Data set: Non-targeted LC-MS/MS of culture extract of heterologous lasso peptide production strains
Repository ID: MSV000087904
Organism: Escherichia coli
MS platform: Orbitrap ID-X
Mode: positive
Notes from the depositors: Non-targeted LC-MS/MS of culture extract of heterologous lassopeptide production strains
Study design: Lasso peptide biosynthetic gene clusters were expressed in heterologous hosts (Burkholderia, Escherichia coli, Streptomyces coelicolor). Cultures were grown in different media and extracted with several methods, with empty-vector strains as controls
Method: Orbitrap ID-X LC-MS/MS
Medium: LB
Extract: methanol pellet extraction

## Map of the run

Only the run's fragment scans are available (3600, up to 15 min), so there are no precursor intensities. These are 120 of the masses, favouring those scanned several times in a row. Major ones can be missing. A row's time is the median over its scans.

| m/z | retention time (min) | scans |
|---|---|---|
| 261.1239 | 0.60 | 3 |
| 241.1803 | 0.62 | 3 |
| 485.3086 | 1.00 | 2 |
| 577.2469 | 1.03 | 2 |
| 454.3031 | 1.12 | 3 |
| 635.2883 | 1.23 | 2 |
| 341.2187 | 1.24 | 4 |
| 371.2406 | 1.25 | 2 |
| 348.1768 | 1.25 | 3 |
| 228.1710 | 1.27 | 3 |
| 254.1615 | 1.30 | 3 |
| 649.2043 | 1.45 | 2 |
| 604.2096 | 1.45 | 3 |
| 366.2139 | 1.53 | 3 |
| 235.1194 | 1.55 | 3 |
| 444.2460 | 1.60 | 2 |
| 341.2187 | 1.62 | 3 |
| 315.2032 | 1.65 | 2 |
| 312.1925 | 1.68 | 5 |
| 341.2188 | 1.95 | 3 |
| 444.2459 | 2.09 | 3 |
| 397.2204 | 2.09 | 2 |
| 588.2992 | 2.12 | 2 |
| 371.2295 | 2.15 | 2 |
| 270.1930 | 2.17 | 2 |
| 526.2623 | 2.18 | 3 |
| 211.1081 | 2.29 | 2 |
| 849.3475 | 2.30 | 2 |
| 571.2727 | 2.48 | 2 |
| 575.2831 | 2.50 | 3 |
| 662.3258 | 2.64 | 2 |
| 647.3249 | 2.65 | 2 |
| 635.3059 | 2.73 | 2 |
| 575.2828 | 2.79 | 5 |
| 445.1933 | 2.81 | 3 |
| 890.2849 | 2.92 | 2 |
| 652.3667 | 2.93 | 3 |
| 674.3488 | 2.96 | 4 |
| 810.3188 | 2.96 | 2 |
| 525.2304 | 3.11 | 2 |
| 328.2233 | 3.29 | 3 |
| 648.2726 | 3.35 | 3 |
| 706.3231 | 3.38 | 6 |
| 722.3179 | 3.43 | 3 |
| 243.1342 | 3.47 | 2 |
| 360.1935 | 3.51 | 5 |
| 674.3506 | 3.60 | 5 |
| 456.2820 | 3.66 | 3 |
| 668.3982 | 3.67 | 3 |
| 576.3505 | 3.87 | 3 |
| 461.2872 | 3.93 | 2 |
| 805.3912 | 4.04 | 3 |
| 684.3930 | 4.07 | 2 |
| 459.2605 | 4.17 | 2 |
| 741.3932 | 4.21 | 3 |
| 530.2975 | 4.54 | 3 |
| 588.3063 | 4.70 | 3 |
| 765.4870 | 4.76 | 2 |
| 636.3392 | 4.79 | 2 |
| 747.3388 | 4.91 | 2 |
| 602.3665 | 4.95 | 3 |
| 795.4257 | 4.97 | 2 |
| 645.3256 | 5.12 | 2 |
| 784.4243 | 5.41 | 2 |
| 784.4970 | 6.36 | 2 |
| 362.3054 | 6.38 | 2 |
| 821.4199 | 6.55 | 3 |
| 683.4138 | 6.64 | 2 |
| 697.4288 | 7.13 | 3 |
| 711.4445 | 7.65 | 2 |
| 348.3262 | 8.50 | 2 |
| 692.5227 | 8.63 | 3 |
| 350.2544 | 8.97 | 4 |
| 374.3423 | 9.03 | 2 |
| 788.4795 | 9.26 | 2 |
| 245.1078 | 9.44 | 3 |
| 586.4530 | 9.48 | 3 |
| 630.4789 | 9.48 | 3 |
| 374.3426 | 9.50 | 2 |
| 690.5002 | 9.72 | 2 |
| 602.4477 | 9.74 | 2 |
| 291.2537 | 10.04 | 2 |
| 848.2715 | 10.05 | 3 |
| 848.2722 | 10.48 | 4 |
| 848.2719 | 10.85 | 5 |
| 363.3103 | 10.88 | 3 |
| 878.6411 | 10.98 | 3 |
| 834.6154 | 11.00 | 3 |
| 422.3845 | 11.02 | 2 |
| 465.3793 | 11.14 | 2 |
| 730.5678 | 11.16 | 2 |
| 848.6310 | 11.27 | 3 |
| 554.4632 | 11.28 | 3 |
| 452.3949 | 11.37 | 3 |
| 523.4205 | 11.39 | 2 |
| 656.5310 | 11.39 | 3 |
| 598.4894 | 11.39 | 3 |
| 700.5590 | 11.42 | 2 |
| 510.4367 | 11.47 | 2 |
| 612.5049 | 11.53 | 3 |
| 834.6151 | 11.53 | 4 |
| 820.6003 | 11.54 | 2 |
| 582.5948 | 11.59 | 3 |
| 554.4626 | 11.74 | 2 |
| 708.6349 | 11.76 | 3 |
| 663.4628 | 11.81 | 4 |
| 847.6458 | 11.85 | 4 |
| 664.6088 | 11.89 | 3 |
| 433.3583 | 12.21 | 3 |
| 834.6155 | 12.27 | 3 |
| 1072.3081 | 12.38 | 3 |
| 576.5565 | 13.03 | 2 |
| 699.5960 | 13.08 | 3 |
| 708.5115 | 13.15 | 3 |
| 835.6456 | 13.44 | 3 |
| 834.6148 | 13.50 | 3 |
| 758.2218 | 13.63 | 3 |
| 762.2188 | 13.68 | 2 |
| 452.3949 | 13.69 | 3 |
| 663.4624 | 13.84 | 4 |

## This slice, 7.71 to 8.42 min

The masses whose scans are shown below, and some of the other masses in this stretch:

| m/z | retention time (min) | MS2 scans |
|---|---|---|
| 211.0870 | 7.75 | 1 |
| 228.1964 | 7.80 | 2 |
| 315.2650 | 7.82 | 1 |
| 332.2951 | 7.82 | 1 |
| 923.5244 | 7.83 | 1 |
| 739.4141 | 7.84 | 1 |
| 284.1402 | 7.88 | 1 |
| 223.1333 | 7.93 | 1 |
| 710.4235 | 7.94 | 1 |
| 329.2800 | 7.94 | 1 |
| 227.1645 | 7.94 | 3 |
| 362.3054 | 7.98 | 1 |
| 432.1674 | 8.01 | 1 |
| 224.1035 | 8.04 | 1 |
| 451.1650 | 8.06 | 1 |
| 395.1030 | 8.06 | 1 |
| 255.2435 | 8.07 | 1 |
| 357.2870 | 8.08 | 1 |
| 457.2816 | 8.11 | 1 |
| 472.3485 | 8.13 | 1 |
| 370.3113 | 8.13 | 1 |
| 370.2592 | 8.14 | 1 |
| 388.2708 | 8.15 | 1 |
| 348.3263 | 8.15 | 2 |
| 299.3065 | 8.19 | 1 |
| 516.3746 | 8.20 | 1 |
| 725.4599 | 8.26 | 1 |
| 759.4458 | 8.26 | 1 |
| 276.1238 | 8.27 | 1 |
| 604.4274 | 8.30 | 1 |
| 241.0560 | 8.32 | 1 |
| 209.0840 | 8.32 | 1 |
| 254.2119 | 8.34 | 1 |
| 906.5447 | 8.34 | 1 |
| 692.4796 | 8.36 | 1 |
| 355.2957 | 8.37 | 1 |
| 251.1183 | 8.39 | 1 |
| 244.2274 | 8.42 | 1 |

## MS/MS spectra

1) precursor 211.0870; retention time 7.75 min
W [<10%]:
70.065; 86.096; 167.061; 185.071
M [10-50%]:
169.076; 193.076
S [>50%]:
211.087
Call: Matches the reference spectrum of 1-acetyl beta carboline. Formula C13H10N2O, ion [M+H]+, structure CC(=O)c1nccc2c1[nH]c1ccccc12.
Annotated peaks: 167.061: C11H7N2+ (loss of C2H4O); 169.076: C11H9N2+ (loss of C2H2O); 185.071: C11H9N2O+ (loss of C2H2); 193.076: C13H9N2+ (loss of H2O); 211.087: precursor

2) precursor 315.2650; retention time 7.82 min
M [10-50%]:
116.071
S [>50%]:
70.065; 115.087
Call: Level 3: C17H34N2O3 | [M+H]+ | Ornithine-C12:0 or isomer | CCCCCCCCCCCC(=O)NC(CCCN)C(=O)O Chain isomers are possible.
Annotated peaks: 70.065: C4H8N+; 115.087: C5H11N2O+; 116.071: C5H10NO2+

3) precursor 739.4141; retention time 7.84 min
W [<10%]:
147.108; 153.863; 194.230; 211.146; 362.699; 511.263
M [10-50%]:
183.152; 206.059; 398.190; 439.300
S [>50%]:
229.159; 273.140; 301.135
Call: Ion C37H55N8O8+, likely [M+H]+ of C37H54N8O8; structure open. Confidence 0.80.
Annotated peaks: 229.159: C16H21O+; 273.140: C7H21N4O7+; 301.135: C8H21N4O8+; 398.190: C30H24N+

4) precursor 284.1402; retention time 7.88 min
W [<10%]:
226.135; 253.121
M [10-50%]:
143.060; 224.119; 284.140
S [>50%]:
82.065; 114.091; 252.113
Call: Best ion formula, uncertain: C16H18N3O2+. Confidence 0.66.
Annotated peaks: 82.065: C5H8N+; 114.091: C6H12NO+; 143.060: C9H7N2+; 224.119: C14H14N3+ (loss of C2H4O2); 252.113: C15H14N3O+ (loss of CH4O); 284.140: precursor

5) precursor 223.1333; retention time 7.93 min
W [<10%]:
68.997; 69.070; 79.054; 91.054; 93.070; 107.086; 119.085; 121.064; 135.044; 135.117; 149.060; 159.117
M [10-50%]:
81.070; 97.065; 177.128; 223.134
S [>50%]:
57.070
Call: Ion C13H19O3+, likely [M+H]+ of C13H18O3; structure open. Confidence 0.87.
Annotated peaks: 57.070: C4H9+; 68.997: C3HO2+; 69.070: C5H9+; 79.054: C6H7+; 81.070: C6H9+; 91.054: C7H7+; 93.070: C7H9+; 97.065: C6H9O+; 107.086: C8H11+; 119.085: C9H11+; 121.064: C8H9O+; 135.044: C8H7O2+ (loss of C5H12O); 135.117: C10H15+ (loss of C3H4O3); 149.060: C9H9O2+ (loss of C4H10O); 159.117: C12H15+ (loss of CH2O2 + H2O); 177.128: C12H17O+ (loss of CH2O2); 223.134: precursor

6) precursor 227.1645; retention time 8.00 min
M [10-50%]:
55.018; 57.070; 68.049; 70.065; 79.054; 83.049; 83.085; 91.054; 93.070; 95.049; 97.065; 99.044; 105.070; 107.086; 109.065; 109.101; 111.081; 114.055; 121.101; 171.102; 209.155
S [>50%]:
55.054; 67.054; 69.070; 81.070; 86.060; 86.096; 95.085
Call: Precursor loses H2O to 209.155, C4H8 to 171.102. Small ions: 171.102 C9H15O3+, 121.101 C9H13+, 111.081 C7H11O+, 109.101 C8H13+, 109.065 C7H9O+, 107.086 C8H11+, 99.044 C5H7O2+, 97.065 C6H9O+, 95.085 C7H11+, 95.049 C6H7O+, 93.070 C7H9+, 83.085 C6H11+, 83.049 C5H7O+, 81.070 C6H9+, 79.054 C6H7+, 69.070 C5H9+, 67.054 C5H7+, 57.070 C4H9+, 55.054 C4H7+, 55.018 C3H3O+.

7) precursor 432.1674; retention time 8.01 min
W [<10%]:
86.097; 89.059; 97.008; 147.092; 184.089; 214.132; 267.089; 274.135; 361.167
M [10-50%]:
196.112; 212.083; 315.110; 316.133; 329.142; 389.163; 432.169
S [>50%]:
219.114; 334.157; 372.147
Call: Small ions: 147.092 C9H11N2+, 89.059 C4H9O2+, 86.097 C5H12N+.

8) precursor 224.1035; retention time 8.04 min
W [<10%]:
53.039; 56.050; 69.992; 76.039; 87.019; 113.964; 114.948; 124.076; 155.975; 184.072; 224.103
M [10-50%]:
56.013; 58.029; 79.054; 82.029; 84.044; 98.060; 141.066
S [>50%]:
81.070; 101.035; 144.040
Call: Ion C10H14N3O3+, likely [M+H]+ of C10H13N3O3; structure open. Confidence 0.96.
Annotated peaks: 53.039: C4H5+; 56.013: C2H2NO+; 56.050: C3H6N+; 58.029: C2H4NO+; 69.992: C2NO2+; 76.039: C2H6NO2+; 79.054: C6H7+; 81.070: C6H9+; 82.029: C4H4NO+; 84.044: C4H6NO+; 87.019: C2H3N2O2+; 98.060: C5H8NO+; 101.035: C3H5N2O2+; 124.076: C7H10NO+; 141.066: C6H9N2O2+ (loss of C4H5NO); 144.040: C4H6N3O3+ (loss of C6H8); 184.072: C7H10N3O3+ (loss of C3H4); 224.103: precursor

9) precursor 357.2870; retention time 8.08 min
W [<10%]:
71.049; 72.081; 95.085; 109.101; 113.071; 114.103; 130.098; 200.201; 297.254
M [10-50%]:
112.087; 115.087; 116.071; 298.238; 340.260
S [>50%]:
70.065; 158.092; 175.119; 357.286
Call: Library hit: Arg-C12:0; C18H36N4O3; [M+H]+; CCCCCCCCCCCC(=O)NC(CCCNC(=N)N)C(=O)O. The spectrum does not place double bonds or branches. Class: Organic acids and derivatives / Carboxylic acids and derivatives.
Annotated peaks: 70.065: C4H8N+; 71.049: C4H7O+; 72.081: C4H10N+; 95.085: C7H11+; 109.101: C8H13+; 112.087: C5H10N3+; 113.071: C5H9N2O+; 114.103: C5H12N3+; 115.087: C5H11N2O+; 116.071: C5H10NO2+; 130.098: C5H12N3O+; 158.092: C6H12N3O2+; 175.119: C6H15N4O2+; 200.201: C12H26NO+; 297.254: C17H33N2O2+ (loss of CH4N2O); 298.238: C17H32NO3+ (loss of CH5N3); 340.260: C18H34N3O3+ (loss of NH3); 357.286: precursor

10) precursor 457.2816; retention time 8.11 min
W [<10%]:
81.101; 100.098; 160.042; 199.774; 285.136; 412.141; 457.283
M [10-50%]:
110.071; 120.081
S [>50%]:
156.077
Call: Ion C25H37N4O4+, likely [M+H]+ of C25H36N4O4; structure open. Confidence 0.99. Class: Carboxylic acids and derivatives.
Annotated peaks: 110.071: C5H8N3+; 120.081: C8H10N+; 156.077: C6H10N3O2+; 457.283: precursor
Structure candidates for C25H36N4O4 [M+H]+, most likely first: CCCCCCCCCC(=O)NC(Cc1ccccc1)C(=O)NC(Cc1cnc[nH]1)C(=O)O (in silico): 0.15; CCCCCCCCCC(=O)NC(Cc1cnc[nH]1)C(=O)NC(Cc1ccccc1)C(=O)O (in silico): 0.07; other: 0.78

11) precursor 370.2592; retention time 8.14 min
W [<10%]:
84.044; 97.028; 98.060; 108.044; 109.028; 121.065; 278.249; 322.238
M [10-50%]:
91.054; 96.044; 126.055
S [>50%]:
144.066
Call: Ion formula C20H36NO5+; adduct and structure open. Confidence 1.00.
Annotated peaks: 84.044: C4H6NO+; 91.054: C7H7+; 96.044: C5H6NO+; 97.028: C5H5O2+; 98.060: C5H8NO+; 108.044: C6H6NO+; 109.028: C6H5O2+; 121.065: C8H9O+; 126.055: C6H8NO2+; 144.066: C6H10NO3+; 322.238: C19H32NO3+ (loss of CH4O2)

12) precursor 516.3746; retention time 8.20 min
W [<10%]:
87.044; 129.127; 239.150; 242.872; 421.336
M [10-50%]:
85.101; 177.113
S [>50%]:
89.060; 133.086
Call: Ion C24H54NO10+, likely [M+NH4]+ of C24H50O10; structure open. Confidence 0.97. Class: Organooxygen compounds.
Annotated peaks: 85.101: C6H13+; 87.044: C4H7O2+; 89.060: C4H9O2+; 129.127: C8H17O+; 133.086: C6H13O3+; 239.150: C10H23O6+
Structure candidates for C24H50O10 [M+NH4]+, most likely first: CCCCCCOCCOCCOCCOCCOCCOCCOCCOCCOCCO: 0.47; CCC(C)CCOCCOCCOCCOCCOCCOCCOCCOCCOCCO (in silico): 0.03; other: 0.50

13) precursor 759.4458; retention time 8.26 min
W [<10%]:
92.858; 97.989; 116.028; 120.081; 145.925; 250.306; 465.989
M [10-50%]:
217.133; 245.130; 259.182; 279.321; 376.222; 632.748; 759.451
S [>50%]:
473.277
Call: Best ion formula, uncertain: C40H60N6NaO7+. This ion alone may not settle the call. Confidence 0.51.
Annotated peaks: 120.081: C8H10N+; 217.133: C13H17N2O+

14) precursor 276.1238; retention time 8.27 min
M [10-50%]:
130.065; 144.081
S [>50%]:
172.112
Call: Ion C15H18NO4+, likely [M+H]+ of C15H17NO4; structure open. Confidence 0.71.
Annotated peaks: 130.065: C9H8N+; 144.081: C10H10N+; 172.112: C12H14N+

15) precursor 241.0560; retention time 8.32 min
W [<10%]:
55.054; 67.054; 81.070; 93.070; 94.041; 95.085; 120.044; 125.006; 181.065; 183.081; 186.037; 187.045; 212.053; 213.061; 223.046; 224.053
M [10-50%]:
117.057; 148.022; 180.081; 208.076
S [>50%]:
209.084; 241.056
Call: Ranked ion formulas (unconfirmed): C11H14ClN2S+ 0.71. Top candidate: [M+H]+ of C11H13ClN2S. If C11H14ClN2S+: peaks explained: 209.084 C11H14ClN2+, 148.022 C8H6NS+, 95.085 C7H11+, 94.041 C3H9ClN+, 93.070 C7H9+, 81.070 C6H9+, 67.054 C5H7+, 55.054 C4H7+.

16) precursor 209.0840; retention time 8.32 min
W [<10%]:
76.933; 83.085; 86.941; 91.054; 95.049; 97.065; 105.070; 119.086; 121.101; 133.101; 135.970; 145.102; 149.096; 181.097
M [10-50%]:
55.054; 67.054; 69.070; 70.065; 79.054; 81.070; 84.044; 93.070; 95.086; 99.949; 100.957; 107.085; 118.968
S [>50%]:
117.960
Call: Small ions: 133.101 C10H13+, 121.101 C9H13+, 119.086 C9H11+, 107.085 C8H11+, 105.070 C8H9+, 95.086 C7H11+, 93.070 C7H9+, 91.054 C7H7+, 83.085 C6H11+, 81.070 C6H9+, 79.054 C6H7+, 70.065 C4H8N+, 69.070 C5H9+, 67.054 C5H7+, 55.054 C4H7+.

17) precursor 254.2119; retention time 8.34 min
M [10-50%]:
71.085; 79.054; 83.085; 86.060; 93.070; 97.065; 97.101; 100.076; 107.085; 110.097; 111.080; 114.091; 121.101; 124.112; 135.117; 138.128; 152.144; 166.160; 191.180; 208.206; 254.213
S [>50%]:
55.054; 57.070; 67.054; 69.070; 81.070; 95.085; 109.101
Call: Ion formula C15H28NO2+; adduct and structure open. Confidence 0.99.
Annotated peaks: 55.054: C4H7+; 57.070: C4H9+; 67.054: C5H7+; 69.070: C5H9+; 71.085: C5H11+; 79.054: C6H7+; 81.070: C6H9+; 83.085: C6H11+; 86.060: C4H8NO+; 93.070: C7H9+; 95.085: C7H11+; 97.065: C6H9O+; 97.101: C7H13+; 100.076: C5H10NO+; 107.085: C8H11+; 109.101: C8H13+; 110.097: C7H12N+; 111.080: C7H11O+; 114.091: C6H12NO+; 121.101: C9H13+; 124.112: C8H14N+; 135.117: C10H15+; 138.128: C9H16N+; 152.144: C10H18N+; 166.160: C11H20N+ (loss of C4H8O2); 191.180: C14H23+ (loss of CH5NO2); 208.206: C14H26N+ (loss of CH2O2); 254.213: precursor

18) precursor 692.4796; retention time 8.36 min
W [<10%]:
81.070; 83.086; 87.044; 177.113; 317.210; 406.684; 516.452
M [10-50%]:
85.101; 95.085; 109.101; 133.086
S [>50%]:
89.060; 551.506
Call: Small ions: 133.086 C6H13O3+, 109.101 C8H13+, 95.085 C7H11+, 89.060 C4H9O2+, 87.044 C4H7O2+, 85.101 C6H13+, 83.086 C6H11+, 81.070 C6H9+.

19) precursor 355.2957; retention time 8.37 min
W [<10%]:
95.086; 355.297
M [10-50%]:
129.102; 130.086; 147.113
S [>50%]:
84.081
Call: Tentatively the lipid FA 14:1 amide of lysine (C20H38N2O3, [M+H]+). Confidence 0.68.
Annotated peaks: 84.081: C5H10N+; 95.086: C7H11+; 129.102: C6H13N2O+; 130.086: C6H12NO2+; 147.113: C6H15N2O2+; 355.297: precursor

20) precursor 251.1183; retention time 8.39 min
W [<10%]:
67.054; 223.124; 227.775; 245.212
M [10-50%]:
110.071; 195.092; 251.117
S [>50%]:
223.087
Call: Ion C16H15N2O+, likely [M+H]+ of C16H14N2O; structure open. Confidence 0.71.
Annotated peaks: 67.054: C5H7+; 195.092: C13H11N2+ (loss of C3H4O); 223.087: C14H11N2O+ (loss of C2H4); 223.124: C15H15N2+ (loss of CO); 251.117: precursor

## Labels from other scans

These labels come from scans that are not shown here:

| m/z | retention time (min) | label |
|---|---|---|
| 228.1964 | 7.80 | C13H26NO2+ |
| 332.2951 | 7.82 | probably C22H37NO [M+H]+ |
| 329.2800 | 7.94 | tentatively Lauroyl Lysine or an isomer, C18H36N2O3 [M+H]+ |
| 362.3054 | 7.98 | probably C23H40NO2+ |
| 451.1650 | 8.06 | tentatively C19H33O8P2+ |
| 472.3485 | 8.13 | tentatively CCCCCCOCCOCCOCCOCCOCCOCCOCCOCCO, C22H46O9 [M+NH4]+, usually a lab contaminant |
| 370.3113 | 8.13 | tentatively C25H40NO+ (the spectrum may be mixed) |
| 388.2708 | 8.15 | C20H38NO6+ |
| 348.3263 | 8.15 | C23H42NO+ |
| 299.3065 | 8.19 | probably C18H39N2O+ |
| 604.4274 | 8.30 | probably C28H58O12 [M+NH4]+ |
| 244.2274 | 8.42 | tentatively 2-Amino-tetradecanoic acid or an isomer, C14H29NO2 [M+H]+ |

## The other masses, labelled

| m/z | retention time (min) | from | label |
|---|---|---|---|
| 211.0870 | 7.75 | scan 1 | putatively 1-acetyl beta carboline, C13H10N2O [M+H]+ |
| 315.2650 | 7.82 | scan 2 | tentatively Ornithine-C12:0 or an isomer, C17H34N2O3 [M+H]+ |
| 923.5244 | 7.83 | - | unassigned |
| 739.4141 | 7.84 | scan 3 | probably C37H54N8O8 [M+H]+ |
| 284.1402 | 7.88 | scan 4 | tentatively C16H18N3O2+ |
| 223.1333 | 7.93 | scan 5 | probably C13H18O3 [M+H]+ |
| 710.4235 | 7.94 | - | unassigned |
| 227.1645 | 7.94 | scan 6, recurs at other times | unassigned (perhaps background, or a peak's tail) |
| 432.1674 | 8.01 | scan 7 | unassigned |
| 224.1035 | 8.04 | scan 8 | probably C10H13N3O3 [M+H]+ |
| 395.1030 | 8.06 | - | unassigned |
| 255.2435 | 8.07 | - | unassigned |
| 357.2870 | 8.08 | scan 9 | putatively Arg-C12:0 or an isomer, C18H36N4O3 [M+H]+ |
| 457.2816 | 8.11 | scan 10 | probably C25H36N4O4 [M+H]+ |
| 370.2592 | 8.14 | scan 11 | C20H36NO5+ |
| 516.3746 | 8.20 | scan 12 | probably C24H50O10 [M+NH4]+ |
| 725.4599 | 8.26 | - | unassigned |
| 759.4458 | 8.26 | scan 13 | tentatively C40H60N6NaO7+ |
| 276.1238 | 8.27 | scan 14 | probably C15H17NO4 [M+H]+ |
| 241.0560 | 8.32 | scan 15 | unassigned |
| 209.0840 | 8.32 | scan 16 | unassigned |
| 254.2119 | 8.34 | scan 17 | C15H28NO2+ |
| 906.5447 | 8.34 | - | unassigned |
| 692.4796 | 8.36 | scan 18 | unassigned |
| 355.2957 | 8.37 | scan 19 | tentatively FA 14:1 amide of lysine, C20H38N2O3 [M+H]+ |
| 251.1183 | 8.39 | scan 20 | probably C16H14N2O [M+H]+ |